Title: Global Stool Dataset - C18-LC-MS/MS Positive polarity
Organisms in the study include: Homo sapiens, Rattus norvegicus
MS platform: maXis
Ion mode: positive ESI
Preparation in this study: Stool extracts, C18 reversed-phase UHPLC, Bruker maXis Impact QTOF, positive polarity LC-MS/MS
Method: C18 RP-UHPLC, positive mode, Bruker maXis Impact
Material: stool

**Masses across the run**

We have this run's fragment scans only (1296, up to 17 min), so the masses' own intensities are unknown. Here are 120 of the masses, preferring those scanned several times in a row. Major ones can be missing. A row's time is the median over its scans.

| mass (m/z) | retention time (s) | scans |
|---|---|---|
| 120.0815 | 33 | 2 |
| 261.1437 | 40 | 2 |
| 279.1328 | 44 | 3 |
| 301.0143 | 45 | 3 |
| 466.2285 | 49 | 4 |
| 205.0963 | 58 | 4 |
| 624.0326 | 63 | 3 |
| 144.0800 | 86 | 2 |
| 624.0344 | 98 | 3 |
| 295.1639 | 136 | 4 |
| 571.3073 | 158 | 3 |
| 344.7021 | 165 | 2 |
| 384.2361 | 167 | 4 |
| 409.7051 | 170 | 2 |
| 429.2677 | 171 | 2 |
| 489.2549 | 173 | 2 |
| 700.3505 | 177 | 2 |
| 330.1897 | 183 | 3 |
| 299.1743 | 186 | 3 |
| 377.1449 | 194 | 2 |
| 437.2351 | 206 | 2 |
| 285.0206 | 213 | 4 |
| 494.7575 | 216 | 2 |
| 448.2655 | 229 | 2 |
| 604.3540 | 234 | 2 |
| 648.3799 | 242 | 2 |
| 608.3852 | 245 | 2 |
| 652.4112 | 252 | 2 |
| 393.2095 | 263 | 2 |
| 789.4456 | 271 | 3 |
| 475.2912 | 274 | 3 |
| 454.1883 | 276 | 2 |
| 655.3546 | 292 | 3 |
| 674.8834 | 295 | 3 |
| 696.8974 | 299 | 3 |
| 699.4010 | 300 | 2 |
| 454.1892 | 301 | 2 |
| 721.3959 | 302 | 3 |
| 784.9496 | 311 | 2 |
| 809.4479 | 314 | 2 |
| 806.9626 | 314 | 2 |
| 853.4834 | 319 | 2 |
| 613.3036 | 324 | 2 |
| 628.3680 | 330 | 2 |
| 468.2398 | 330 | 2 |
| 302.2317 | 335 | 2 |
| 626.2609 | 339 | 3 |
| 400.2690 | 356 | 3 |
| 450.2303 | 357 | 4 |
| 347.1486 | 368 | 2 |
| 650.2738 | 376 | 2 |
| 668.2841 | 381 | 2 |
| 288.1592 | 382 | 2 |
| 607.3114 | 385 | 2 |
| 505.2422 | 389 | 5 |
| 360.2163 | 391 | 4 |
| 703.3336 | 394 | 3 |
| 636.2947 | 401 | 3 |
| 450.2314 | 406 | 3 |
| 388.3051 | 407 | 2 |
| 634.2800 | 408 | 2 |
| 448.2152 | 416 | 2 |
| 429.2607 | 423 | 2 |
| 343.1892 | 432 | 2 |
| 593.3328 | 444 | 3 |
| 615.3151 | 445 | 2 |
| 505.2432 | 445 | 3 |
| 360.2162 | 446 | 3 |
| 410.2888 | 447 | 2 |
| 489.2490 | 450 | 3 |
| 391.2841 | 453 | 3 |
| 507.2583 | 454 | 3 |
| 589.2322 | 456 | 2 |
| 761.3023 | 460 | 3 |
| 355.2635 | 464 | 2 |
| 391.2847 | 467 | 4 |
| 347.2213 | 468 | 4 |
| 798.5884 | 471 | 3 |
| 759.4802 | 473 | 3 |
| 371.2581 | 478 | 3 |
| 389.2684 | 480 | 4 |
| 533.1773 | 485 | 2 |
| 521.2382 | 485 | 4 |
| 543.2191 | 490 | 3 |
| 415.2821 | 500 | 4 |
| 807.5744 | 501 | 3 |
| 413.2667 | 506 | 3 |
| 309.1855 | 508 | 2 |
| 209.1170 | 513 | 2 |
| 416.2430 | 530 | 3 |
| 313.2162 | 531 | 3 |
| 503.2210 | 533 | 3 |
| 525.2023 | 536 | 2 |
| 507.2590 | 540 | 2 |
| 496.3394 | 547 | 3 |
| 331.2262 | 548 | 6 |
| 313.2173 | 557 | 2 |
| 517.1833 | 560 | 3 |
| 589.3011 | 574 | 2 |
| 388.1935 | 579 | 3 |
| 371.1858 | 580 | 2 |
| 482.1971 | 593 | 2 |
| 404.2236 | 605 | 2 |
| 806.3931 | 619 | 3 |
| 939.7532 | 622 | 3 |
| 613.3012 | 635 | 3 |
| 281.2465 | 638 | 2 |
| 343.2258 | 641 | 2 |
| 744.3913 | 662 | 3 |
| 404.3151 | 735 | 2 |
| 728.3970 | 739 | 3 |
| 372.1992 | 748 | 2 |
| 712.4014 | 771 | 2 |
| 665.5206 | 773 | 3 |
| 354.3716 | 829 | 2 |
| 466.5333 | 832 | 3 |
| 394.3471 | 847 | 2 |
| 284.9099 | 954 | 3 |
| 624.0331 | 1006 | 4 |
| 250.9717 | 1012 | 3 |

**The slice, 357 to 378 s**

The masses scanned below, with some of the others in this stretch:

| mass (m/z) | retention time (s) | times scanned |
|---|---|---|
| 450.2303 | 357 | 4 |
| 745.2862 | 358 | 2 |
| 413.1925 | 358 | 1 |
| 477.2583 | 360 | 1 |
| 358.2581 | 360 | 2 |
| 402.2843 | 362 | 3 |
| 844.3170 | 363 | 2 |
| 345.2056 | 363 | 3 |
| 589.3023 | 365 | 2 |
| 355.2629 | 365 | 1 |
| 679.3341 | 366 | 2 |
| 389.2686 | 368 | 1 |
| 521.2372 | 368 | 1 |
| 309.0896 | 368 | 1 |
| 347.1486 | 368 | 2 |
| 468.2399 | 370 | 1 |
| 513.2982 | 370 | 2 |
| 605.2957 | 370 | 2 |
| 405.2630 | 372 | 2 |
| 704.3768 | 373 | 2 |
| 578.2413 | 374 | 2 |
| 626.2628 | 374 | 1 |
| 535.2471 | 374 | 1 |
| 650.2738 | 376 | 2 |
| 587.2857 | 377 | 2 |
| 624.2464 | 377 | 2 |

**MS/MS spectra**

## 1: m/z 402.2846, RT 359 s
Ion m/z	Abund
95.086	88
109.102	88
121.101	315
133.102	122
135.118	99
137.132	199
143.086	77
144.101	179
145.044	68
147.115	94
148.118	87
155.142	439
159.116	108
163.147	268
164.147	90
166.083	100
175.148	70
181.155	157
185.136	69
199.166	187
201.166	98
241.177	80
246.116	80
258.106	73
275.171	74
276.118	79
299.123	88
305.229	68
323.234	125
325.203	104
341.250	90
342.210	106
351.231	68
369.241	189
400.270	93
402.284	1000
Tentative composition C21H40NO6+.

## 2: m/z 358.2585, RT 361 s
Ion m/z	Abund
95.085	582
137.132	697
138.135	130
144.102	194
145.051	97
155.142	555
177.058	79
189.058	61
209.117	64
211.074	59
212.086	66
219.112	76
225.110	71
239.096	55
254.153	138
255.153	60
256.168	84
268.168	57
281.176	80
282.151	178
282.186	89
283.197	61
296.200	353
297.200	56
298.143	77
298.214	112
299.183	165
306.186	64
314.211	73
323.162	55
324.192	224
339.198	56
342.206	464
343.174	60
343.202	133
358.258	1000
Tentative composition C19H36NO5+. This scan alone may not settle the call.
Peak assignments:
  95.085: C7H11+
  137.132: C10H17+
  144.102: C7H14NO2+
  145.051: C9H7NO+•
  155.142: C10H19O+
  256.168: C17H22NO+
  299.183: C16H27O5+
  358.258: C19H36NO5+ precursor

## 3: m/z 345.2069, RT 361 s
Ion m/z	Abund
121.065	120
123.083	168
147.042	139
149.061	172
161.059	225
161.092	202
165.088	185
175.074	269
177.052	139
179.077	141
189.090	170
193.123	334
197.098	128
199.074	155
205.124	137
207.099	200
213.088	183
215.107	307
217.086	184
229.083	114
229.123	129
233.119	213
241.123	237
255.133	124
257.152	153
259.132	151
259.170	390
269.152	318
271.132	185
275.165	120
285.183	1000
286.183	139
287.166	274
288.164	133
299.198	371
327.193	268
C21H29O4+; most likely C21H28O4 as [M+H]+. No structure assigned.
Peak assignments:
  121.065: C8H9O+
  161.059: C10H9O2+
  189.090: C12H13O2+
  193.123: C12H17O2+
  199.074: C13H11O2+
  215.107: C14H15O2+
  217.086: C13H13O3+
  229.123: C15H17O2+
  257.152: C17H21O2+
  259.132: C16H19O3+
  269.152: C18H21O2+
  271.132: C17H19O3+
  285.183: C19H25O2+
  299.198: C20H27O2+
  327.193: C21H27O3+
Chance of each structure for C21H28O4 [M+H]+:
  11-Nor-9-carboxy-.DELTA.9-THC, CCCCCc1cc(O)c2c(c1)OC(C)(C)C1CCC(C(=O)O)=CC21 (0.36)
  not listed (0.64)

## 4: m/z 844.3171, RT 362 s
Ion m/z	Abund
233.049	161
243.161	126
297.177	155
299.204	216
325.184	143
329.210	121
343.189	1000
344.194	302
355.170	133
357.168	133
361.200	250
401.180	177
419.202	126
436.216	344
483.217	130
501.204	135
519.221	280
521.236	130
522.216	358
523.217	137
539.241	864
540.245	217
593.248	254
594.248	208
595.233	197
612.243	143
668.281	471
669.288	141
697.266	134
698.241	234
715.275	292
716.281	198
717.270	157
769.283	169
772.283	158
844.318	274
Losses from the precursor: C2H5NO2 to 769.283, C5H7NO3 to 715.275, C6H8O6 to 668.281.

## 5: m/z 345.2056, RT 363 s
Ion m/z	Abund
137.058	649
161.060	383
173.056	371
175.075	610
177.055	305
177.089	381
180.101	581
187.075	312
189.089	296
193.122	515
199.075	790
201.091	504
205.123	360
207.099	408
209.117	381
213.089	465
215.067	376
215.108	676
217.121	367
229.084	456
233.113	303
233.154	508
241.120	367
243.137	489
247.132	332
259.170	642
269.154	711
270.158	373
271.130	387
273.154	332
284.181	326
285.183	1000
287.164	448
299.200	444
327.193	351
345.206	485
Ion formula C21H29O4+; adduct and structure open.
Peak assignments:
  137.058: C8H9O2+
  161.060: C10H9O2+
  175.075: C11H11O2+
  177.055: C10H9O3+
  187.075: C12H11O2+
  193.122: C12H17O2+
  199.075: C13H11O2+
  201.091: C13H13O2+
  205.123: C13H17O2+
  209.117: C12H17O3+
  213.089: C14H13O2+
  217.121: C14H17O2+
  229.084: C14H13O3+
  241.120: C16H17O2+
  243.137: C16H19O2+
  247.132: C15H19O3+
  269.154: C18H21O2+
  285.183: C19H25O2+
  287.164: C18H23O3+
  299.200: C20H27O2+
  327.193: C21H27O3+
  345.206: C21H29O4+ precursor
Chance of each structure for C21H28O4 [M+H]+:
  11-Nor-9-carboxy-.DELTA.9-THC, CCCCCc1cc(O)c2c(c1)OC(C)(C)C1CCC(C(=O)O)=CC21 (0.15)
  not listed (0.85)

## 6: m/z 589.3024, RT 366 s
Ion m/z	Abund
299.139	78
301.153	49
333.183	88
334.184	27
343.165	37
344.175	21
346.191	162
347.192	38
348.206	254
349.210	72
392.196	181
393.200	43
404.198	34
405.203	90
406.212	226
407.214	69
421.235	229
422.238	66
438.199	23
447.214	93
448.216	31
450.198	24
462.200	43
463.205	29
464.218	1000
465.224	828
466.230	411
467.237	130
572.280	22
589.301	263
C33H41N4O6+; most likely C33H40N4O6 as [M+H]+. No structure assigned.
Peak assignments:
  299.139: C17H19N2O3+
  301.153: C17H21N2O3+
  333.183: C23H25O2+
  346.191: C22H24N3O+
  348.206: C22H26N3O+
  392.196: C23H26N3O3+
  406.212: C24H28N3O3+
  447.214: C28H31O5+
  462.200: C26H28N3O5+
  465.224: C28H33O6+
  466.230: C26H32N3O5+
  467.237: C26H33N3O5+•
  589.301: C33H41N4O6+ precursor
Chance of each structure for C33H40N4O6 [M+H]+:
  CC=C1C(=CC2=NC(=Cc3[nH]c(CC4NC(=O)C(CC)=C4C)c(C)c3CCC(=O)O)C(CCC(=O)O)=C2C)NC(=O)C1C (in silico) (0.13)
  not listed (0.87)

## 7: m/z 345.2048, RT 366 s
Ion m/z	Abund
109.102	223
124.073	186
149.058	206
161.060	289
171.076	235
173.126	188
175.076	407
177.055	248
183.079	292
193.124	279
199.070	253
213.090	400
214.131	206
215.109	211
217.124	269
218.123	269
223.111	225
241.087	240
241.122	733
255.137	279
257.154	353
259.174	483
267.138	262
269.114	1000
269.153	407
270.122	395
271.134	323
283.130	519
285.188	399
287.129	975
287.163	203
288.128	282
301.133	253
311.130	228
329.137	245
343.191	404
Tentative composition C21H29O4+. Much of the strong signal is not assigned to this ion.

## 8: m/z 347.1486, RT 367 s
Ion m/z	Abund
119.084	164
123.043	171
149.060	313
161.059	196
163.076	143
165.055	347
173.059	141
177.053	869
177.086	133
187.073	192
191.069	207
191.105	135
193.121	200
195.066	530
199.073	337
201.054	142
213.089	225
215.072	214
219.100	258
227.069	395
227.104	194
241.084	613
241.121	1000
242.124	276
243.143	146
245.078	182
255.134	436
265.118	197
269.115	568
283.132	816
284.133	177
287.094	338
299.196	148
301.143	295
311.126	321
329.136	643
C19H23O6+; most likely C19H22O6 as [M+H]+. No structure assigned.
Peak assignments:
  119.084: C9H11+
  149.060: C9H9O2+
  161.059: C10H9O2+
  165.055: C9H9O3+
  173.059: C11H9O2+
  177.053: C10H9O3+
  191.069: C11H11O3+
  193.121: C12H17O2+
  195.066: C10H11O4+
  201.054: C12H9O3+
  219.100: C13H15O3+
  227.069: C14H11O3+
  241.084: C15H13O3+
  241.121: C16H17O2+
  269.115: C17H17O3+
  283.132: C18H19O3+
  301.143: C18H21O4+
  311.126: C19H19O4+
  329.136: C19H21O5+
Chance of each structure for C19H22O6 [M+H]+:
  CC1(C)Oc2cc(CCC(=O)O)cc(O)c2C2CC(C(=O)O)=CCC21 (0.18)
  C=C(C)C1CCC(C(=O)O)=CC1c1c(O)cc(CCC(=O)O)cc1O (0.13)
  not listed (0.69)

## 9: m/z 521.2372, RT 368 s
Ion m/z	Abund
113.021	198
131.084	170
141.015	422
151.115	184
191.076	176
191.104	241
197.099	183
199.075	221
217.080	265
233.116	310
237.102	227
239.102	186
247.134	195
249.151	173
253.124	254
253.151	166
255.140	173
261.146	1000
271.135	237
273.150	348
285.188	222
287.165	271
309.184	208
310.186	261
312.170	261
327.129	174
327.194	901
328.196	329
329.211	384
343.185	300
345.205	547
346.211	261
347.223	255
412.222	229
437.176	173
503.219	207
Losses from the precursor: C6H8O6 to 345.205. Low-mass fragments fit 131.084 C10H11+.

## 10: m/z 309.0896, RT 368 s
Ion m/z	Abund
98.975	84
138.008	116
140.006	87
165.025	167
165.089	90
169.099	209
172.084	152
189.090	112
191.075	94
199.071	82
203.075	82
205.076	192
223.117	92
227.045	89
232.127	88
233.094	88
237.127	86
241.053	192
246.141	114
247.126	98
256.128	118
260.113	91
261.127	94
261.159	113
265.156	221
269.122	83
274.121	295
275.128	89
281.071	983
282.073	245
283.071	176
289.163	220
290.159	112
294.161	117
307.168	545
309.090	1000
[M+H]+ of C17H13ClN4; best candidate, uncertain: alprazolam, Cc1nnc2n1-c1ccc(Cl)cc1C(c1ccccc1)=NC2.

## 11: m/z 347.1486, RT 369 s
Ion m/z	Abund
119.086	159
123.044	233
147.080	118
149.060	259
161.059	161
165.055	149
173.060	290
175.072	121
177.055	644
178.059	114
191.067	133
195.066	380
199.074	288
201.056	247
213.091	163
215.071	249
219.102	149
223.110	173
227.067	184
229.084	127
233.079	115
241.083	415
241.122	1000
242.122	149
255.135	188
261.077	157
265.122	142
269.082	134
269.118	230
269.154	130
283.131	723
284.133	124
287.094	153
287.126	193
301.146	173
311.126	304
C19H23O6+; most likely C19H22O6 as [M+H]+. No structure assigned.
Peak assignments:
  119.086: C9H11+
  123.044: C7H7O2+
  147.080: C10H11O+
  149.060: C9H9O2+
  161.059: C10H9O2+
  165.055: C9H9O3+
  173.060: C11H9O2+
  177.055: C10H9O3+
  199.074: C13H11O2+
  213.091: C14H13O2+
  219.102: C13H15O3+
  229.084: C14H13O3+
  233.079: C13H13O4+
  241.122: C16H17O2+
  265.122: C18H17O2+
  269.082: C16H13O4+
  269.118: C17H17O3+
  269.154: C18H21O2+
  283.131: C18H19O3+
  287.126: C17H19O4+
  311.126: C19H19O4+
Chance of each structure for C19H22O6 [M+H]+:
  CC1(C)Oc2cc(CCC(=O)O)cc(O)c2C2CC(C(=O)O)=CCC21 (0.18)
  C=C(C)C1CCC(C(=O)O)=CC1c1c(O)cc(CCC(=O)O)cc1O (0.13)
  not listed (0.69)

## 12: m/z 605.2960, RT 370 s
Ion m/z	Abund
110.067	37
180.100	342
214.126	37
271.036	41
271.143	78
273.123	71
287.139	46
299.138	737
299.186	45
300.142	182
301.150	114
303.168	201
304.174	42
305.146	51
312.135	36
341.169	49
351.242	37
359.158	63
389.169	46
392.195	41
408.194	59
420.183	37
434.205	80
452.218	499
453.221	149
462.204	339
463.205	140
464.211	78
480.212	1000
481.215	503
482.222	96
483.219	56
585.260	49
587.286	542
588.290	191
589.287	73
C33H41N4O7+; most likely C33H40N4O7 as [M+H]+. No structure assigned.
Peak assignments:
  180.100: C10H14NO2+
  271.036: C13H7N2O5+
  271.143: C16H19N2O2+
  273.123: C15H17N2O3+
  287.139: C16H19N2O3+
  299.138: C17H19N2O3+
  301.150: C12H21N4O5+
  303.168: C17H23N2O3+
  341.169: C16H25N2O6+
  359.158: C19H23N2O5+
  389.169: C20H25N2O6+
  392.195: C23H26N3O3+
  408.194: C28H26NO2+
  434.205: C25H28N3O4+
  462.204: C31H28NO3+
  587.286: C33H39N4O6+

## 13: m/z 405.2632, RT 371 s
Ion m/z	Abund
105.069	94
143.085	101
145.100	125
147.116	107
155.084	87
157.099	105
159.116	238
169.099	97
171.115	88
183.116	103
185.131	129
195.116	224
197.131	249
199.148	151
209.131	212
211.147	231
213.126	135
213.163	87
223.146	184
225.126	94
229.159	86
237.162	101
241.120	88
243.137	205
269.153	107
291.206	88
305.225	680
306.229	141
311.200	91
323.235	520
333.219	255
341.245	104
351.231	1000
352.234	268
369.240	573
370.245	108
C24H36O5, seen as [M+H]+. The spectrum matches 3a-7,12-diketo-cholanic-acid, CC(CCC(=O)O)C1CCC2C3C(=O)CC4CC(O)CCC4(C)C3CC(=O)C12C (MSI level 2).
Peak assignments:
  145.100: C11H13+
  147.116: C11H15+
  159.116: C12H15+
  171.115: C13H15+
  183.116: C14H15+
  185.131: C14H17+
  195.116: C15H15+
  197.131: C15H17+
  199.148: C15H19+
  209.131: C16H17+
  211.147: C16H19+
  213.126: C15H17O+
  229.159: C16H21O+
  243.137: C16H19O2+
  305.225: C23H29+
  311.200: C21H27O2+
  323.235: C23H31O+
  333.219: C24H29O+
  341.245: C23H33O2+
  351.231: C24H31O2+
  369.240: C24H33O3+

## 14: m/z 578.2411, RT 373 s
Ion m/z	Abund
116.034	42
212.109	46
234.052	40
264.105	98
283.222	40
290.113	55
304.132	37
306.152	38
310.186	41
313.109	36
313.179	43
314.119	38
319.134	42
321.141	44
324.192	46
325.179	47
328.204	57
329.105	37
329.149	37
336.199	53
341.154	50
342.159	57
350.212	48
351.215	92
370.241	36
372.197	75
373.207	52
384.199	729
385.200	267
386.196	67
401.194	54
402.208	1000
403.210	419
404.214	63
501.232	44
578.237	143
Losses from the precursor: C6H8O6 to 402.208. Formula candidates: C29H40NO9S+ 0.21.

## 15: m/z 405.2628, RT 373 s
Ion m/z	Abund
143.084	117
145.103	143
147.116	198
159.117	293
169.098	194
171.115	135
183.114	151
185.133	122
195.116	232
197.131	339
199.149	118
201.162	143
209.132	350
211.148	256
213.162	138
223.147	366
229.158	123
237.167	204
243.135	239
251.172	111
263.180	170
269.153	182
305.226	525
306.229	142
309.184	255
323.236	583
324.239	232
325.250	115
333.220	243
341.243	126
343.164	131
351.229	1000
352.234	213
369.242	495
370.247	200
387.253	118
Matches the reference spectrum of 3a-7,12-diketo-cholanic-acid. Formula C24H36O5, ion [M+H]+, structure CC(CCC(=O)O)C1CCC2C3C(=O)CC4CC(O)CCC4(C)C3CC(=O)C12C.
Peak assignments:
  147.116: C11H15+
  159.117: C12H15+
  171.115: C13H15+
  185.133: C14H17+
  195.116: C15H15+
  197.131: C15H17+
  199.149: C15H19+
  209.132: C16H17+
  211.148: C16H19+
  229.158: C16H21O+
  305.226: C23H29+
  309.184: C21H25O2+
  323.236: C23H31O+
  333.220: C24H29O+
  351.229: C24H31O2+
  369.242: C24H33O3+
  387.253: C24H35O4+

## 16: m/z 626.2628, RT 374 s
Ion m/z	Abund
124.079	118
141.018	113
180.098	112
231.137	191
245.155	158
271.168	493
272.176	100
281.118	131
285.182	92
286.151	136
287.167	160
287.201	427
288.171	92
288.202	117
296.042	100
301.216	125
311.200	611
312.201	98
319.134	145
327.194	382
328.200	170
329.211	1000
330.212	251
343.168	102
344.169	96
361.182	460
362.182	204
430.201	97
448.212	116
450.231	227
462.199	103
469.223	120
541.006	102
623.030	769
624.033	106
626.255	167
Losses from the precursor: C6H8O6 to 450.231.

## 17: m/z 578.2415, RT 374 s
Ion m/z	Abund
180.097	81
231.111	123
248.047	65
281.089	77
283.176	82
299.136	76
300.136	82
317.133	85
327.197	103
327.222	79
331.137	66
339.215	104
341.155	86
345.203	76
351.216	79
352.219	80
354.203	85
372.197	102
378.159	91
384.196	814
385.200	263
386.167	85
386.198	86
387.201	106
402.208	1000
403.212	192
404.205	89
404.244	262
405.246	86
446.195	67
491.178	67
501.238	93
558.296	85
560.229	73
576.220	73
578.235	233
Losses from the precursor: C6H8O6 to 402.208. Formula candidates: C29H40NO9S+ 0.13.

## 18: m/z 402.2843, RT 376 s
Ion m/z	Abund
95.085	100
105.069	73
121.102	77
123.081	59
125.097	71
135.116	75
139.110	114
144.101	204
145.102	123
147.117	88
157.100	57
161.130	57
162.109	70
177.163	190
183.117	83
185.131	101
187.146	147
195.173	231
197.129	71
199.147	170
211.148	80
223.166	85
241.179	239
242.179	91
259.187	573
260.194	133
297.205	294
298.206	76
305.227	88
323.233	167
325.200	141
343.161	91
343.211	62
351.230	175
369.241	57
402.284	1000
Tentative composition C21H40NO6+. This ion alone may not settle the call.

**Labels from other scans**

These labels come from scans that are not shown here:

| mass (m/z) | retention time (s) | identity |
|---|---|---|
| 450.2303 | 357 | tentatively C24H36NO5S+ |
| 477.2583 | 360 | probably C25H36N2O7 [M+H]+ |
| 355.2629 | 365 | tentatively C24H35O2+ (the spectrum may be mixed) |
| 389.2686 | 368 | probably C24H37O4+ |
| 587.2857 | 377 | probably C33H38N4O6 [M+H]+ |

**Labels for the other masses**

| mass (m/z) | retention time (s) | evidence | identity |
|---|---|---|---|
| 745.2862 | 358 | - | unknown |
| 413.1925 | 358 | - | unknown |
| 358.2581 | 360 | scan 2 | tentatively C19H36NO5+ |
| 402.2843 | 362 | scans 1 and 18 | tentatively C21H40NO6+ |
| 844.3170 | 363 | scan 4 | unknown |
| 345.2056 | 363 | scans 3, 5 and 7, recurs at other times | probably C21H28O4 [M+H]+ (perhaps background, or a peak's tail) |
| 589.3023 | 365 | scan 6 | probably C33H40N4O6 [M+H]+ |
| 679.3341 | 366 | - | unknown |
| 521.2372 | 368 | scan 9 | unknown |
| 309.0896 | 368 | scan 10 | tentatively alprazolam, C17H13ClN4 [M+H]+ |
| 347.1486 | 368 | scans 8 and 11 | probably C19H22O6 [M+H]+ |
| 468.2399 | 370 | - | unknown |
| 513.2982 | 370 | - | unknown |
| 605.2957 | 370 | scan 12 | probably C33H40N4O7 [M+H]+ |
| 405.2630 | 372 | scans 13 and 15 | putatively 3a-7,12-diketo-cholanic-acid, C24H36O5 [M+H]+ |
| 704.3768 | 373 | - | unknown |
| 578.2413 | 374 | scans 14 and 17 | unknown |
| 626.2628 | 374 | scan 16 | unknown |
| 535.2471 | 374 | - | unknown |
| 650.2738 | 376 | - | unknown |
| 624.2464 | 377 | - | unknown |